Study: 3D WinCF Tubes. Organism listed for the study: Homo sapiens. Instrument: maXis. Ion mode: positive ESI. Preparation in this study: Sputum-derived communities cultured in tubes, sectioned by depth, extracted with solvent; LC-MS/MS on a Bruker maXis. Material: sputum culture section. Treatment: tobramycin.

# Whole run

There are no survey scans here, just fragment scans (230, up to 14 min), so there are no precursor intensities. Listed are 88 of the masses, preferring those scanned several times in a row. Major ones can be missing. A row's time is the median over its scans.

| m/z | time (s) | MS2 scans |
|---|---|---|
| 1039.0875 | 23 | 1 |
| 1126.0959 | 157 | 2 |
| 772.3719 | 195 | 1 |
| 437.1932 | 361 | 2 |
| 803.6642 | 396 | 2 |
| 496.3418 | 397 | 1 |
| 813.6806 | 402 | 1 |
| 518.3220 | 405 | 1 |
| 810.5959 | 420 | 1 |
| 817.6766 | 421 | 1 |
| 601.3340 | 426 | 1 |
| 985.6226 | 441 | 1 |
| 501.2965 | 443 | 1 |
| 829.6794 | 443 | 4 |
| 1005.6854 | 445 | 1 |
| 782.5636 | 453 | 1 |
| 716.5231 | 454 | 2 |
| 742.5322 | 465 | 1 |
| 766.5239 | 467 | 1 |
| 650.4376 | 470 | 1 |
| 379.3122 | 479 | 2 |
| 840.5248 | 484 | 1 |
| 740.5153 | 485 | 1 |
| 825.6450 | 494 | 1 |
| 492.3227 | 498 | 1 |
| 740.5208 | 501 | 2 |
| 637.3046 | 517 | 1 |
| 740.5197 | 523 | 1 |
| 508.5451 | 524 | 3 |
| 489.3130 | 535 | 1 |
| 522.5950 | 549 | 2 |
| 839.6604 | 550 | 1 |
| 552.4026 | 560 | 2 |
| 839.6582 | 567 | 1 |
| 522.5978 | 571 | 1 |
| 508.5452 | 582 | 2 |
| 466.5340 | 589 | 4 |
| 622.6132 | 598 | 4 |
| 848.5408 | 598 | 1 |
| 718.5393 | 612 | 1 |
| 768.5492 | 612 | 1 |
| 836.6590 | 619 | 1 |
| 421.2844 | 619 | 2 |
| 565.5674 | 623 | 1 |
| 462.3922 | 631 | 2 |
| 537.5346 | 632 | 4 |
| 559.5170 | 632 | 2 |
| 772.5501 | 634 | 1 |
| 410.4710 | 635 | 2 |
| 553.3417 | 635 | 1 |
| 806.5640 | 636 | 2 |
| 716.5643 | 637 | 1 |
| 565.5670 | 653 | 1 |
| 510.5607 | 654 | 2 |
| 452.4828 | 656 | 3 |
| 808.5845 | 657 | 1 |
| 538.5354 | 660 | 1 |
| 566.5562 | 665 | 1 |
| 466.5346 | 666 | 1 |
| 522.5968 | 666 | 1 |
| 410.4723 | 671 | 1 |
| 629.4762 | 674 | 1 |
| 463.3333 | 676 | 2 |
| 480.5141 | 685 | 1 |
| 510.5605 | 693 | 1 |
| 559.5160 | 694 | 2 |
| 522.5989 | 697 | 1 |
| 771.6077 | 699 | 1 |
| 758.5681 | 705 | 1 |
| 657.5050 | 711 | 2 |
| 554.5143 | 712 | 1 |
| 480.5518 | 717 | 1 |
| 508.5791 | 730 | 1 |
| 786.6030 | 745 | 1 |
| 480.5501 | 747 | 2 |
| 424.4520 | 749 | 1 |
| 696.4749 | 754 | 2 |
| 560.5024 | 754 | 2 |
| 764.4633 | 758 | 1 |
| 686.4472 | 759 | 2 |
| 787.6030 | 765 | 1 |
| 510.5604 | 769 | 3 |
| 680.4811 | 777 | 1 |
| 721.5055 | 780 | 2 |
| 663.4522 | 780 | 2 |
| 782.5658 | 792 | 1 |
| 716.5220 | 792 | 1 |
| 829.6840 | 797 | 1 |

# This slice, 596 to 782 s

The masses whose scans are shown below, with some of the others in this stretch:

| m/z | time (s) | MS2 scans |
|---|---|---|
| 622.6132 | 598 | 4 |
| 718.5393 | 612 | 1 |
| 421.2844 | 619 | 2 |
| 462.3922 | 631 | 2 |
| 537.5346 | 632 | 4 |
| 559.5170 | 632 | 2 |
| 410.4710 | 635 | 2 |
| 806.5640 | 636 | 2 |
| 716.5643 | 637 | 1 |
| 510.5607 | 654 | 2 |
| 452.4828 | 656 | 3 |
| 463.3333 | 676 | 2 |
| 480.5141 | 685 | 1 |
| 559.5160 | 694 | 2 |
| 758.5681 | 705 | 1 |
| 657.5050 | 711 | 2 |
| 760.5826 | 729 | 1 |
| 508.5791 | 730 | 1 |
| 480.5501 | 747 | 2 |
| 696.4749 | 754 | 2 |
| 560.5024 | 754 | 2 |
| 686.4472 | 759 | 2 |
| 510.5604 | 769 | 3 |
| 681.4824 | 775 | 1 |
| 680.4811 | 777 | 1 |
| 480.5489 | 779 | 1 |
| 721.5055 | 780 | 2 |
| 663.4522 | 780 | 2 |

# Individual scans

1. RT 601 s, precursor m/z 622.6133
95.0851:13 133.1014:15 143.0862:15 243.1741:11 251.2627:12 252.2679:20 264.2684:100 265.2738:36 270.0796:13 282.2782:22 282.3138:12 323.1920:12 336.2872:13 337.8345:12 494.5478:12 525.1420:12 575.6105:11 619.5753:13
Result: Lipid: Cer 18:1;O2/22:0 (C40H79NO3, [M+H]+). Double-bond positions are not determined.
Fragment ions:
- 95.0851 C7H11+
- 133.1014 C10H13+
- 143.0862 C11H11+
- 252.2679 C17H34N+
- 264.2684 C18H34N+
- 282.2782 C18H36NO+
- 282.3138 C19H40N+
- 336.2872 C21H38NO2+

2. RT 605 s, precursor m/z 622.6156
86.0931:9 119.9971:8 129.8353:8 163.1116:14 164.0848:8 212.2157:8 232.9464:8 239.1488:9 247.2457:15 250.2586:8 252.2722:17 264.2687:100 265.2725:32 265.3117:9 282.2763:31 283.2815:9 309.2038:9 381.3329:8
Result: [M+H]+ of Cer 18:1;O2/22:0, C40H79NO3 (rule-based lipid annotation).
Fragment ions:
- 163.1116 C11H15O+
- 264.2687 C18H34N+
- 282.2763 C18H36NO+
- 381.3329 C24H45O3+

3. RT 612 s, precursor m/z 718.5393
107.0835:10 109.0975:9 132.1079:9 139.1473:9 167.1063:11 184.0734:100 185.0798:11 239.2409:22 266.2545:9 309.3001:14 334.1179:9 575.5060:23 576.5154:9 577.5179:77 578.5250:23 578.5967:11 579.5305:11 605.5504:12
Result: The ion is C39H77NO8P+. (p = 0.99). Likely class: Glycerophospholipids.
Fragment ions:
- 139.1473 C10H19+
- 167.1063 C10H15O2+
- 185.0798 C9H13O4+
- 575.5060 C37H67O4+
- 577.5179 C37H69O4+
- 578.5250 C33H73NO4P+

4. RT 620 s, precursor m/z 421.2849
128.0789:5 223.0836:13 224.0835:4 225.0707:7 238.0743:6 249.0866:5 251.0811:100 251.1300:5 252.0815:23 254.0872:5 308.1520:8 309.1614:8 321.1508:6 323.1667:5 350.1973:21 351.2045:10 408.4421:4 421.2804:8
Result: Ion C27H37N2O2+, likely [M+H]+ of C27H36N2O2; structure open. (p = 0.94). Likely class: Anthracenes.
Fragment ions:
- 251.0811 C15H11N2O2+
- 309.1614 C19H21N2O2+
- 351.2045 C22H27N2O2+ (C5H10 lost)
- 421.2804 C27H37N2O2+ (precursor)
Structure candidates for C27H36N2O2 [M+H]+, most likely first:
- CCCCCCCCNc1ccc(NCCCCC)c2c1C(=O)c1ccccc1C2=O (in silico) (12%)
- 1-(2-ethylhexylamino)-4-(pentylamino)anthracene-9,10-dione, CCCCCNc1ccc(NCC(CC)CCCC)c2c1C(=O)c1ccccc1C2=O (9%)
- other (79%)

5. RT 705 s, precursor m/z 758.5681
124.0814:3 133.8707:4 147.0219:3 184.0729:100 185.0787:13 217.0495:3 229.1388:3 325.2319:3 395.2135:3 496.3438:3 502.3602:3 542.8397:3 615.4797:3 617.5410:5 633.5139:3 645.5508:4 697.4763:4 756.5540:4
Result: phosphatidylcholine; PC 34:2; C42H80NO8P; [M+H]+. Only the total of carbons and double bonds is known.

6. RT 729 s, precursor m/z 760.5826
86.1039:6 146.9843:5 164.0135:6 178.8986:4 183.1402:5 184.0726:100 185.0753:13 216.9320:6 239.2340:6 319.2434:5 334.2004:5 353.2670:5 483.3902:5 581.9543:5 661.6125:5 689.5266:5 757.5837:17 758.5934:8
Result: Probably PC 34:1, C42H82NO8P, as [M+H]+. (p = 0.74).
Fragment ions:
- 146.9843 C4H4O4P+
- 319.2434 C24H31+
- 334.2004 C19H28NO4+
- 353.2670 C21H37O4+
- 689.5266 C42H74O5P+

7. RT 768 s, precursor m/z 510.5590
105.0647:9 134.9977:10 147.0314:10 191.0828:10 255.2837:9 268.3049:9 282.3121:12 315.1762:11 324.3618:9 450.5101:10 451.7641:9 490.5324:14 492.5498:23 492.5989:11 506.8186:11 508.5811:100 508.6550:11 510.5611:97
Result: Precursor loses H2O to 492.5498. Fragments with one fitting formula: 105.0647 C3H9N2O2+. No confident formula. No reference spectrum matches.

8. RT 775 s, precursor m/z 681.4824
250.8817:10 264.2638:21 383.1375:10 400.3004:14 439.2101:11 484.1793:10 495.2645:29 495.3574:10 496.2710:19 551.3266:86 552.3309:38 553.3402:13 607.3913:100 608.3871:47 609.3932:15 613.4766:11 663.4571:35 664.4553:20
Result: Ion formula probably C42H67NO4P+. What was isolated is the M+1 isotope of that ion. (p = 0.74)

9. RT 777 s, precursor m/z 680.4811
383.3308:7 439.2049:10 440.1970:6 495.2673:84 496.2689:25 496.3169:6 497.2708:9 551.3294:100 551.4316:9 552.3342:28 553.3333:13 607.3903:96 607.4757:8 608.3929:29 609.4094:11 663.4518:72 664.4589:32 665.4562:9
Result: [M+NH4]+ of C42H63O4P, probably Tris(2,4-di-tert-butylphenyl)phosphate, CC(C)(C)c1ccc(OP(=O)(Oc2ccc(C(C)(C)C)cc2C(C)(C)C)Oc2ccc(C(C)(C)C)cc2C(C)(C)C)c(C(C)(C)C)c1. (p = 0.81). Likely class: Organic phosphoric acids and derivatives.
Fragment ions:
- 383.3308 C27H43O+
- 439.2049 C26H32O4P+
- 440.1970 C25H31NO4P+
- 495.2673 C30H40O4P+
- 551.3294 C34H48O4P+
- 607.3903 C38H56O4P+ (C4H11N lost)
- 609.4094 C38H58O4P+ (C4H9N lost)
- 663.4518 C42H64O4P+ (NH3 lost)
Structure candidates for C42H63O4P [M+NH4]+, most likely first:
- Tris(2,4-di-tert-butylphenyl)phosphate, CC(C)(C)c1ccc(OP(=O)(Oc2ccc(C(C)(C)C)cc2C(C)(C)C)Oc2ccc(C(C)(C)C)cc2C(C)(C)C)c(C(C)(C)C)c1 (81%)
- other (19%)

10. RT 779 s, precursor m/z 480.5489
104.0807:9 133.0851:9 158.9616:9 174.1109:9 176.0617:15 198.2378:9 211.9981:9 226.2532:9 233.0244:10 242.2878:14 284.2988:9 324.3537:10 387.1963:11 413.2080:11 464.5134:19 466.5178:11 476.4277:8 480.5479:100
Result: Ion formula probably C33H70N+.

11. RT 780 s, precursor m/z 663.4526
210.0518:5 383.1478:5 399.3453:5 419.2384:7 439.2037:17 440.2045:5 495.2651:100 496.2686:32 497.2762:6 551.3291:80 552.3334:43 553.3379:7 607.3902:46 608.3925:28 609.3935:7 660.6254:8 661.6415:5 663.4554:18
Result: Appears at about the same time as scan 9, and together they fit one molecule, C42H63O4P, as [M+NH4]+ there and [M+H]+ here. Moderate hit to Tris(2,4-di-tert-butylphenyl)phosphate, CC(C)(C)c1ccc(OP(=O)(Oc2ccc(C(C)(C)C)cc2C(C)(C)C)Oc2ccc(C(C)(C)C)cc2C(C)(C)C)c(C(C)(C)C)c1; C42H63O4P as [M+H]+. The formula is firmer than the structure. Class: Organic acids and derivatives > Organic phosphoric acids and derivatives.
Fragment ions:
- 439.2037 C26H32O4P+
- 495.2651 C30H40O4P+
- 497.2762 C30H42O4P+
- 551.3291 C34H48O4P+
- 607.3902 C38H56O4P+ (C4H8 lost)
- 663.4554 C42H64O4P+ (precursor)

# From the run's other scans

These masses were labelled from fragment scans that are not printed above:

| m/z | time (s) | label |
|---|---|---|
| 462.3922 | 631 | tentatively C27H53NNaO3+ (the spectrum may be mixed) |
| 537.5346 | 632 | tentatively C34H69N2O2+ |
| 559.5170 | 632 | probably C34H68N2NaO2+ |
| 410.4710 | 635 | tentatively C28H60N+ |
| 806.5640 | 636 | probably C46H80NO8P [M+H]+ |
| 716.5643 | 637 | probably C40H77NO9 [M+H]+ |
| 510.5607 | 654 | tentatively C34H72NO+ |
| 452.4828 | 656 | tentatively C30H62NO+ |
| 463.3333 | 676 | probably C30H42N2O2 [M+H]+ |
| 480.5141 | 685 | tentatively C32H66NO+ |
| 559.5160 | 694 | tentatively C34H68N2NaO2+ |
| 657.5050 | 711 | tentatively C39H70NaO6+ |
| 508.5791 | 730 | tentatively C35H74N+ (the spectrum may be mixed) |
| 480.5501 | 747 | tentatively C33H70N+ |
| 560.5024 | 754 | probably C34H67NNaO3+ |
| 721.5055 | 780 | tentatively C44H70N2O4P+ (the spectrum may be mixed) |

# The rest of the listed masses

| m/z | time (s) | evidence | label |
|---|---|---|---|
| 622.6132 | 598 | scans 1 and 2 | Cer 18:1;O2/22:0, C40H79NO3 [M+H]+ |
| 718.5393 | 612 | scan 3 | C39H77NO8P+ |
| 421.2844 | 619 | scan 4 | probably C27H36N2O2 [M+H]+ |
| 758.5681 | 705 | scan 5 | PC 34:2, C42H80NO8P [M+H]+ |
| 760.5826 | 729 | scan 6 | likely PC 34:1, C42H82NO8P [M+H]+ |
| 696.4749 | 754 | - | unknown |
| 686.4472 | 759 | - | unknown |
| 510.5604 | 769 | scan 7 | unknown |
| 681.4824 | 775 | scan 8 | perhaps an isotope peak of C42H67NO4P+ |
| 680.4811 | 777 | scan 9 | likely Tris(2,4-di-tert-butylphenyl)phosphate, C42H63O4P [M+NH4]+, usually a lab contaminant |
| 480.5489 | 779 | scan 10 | tentatively C33H70N+ |
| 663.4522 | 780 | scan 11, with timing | probably [M+H]+ of the molecule that gives 680.4811 (likely Tris(2,4-di-tert-butylphenyl)phosphate), usually a lab contaminant |

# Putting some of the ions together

- At 777 s, 2 masses probably come from one molecule, likely Tris(2,4-di-tert-butylphenyl)phosphate (C42H63O4P), usually a lab contaminant: 680.4811 [M+NH4]+ and 663.4522 [M+H]+.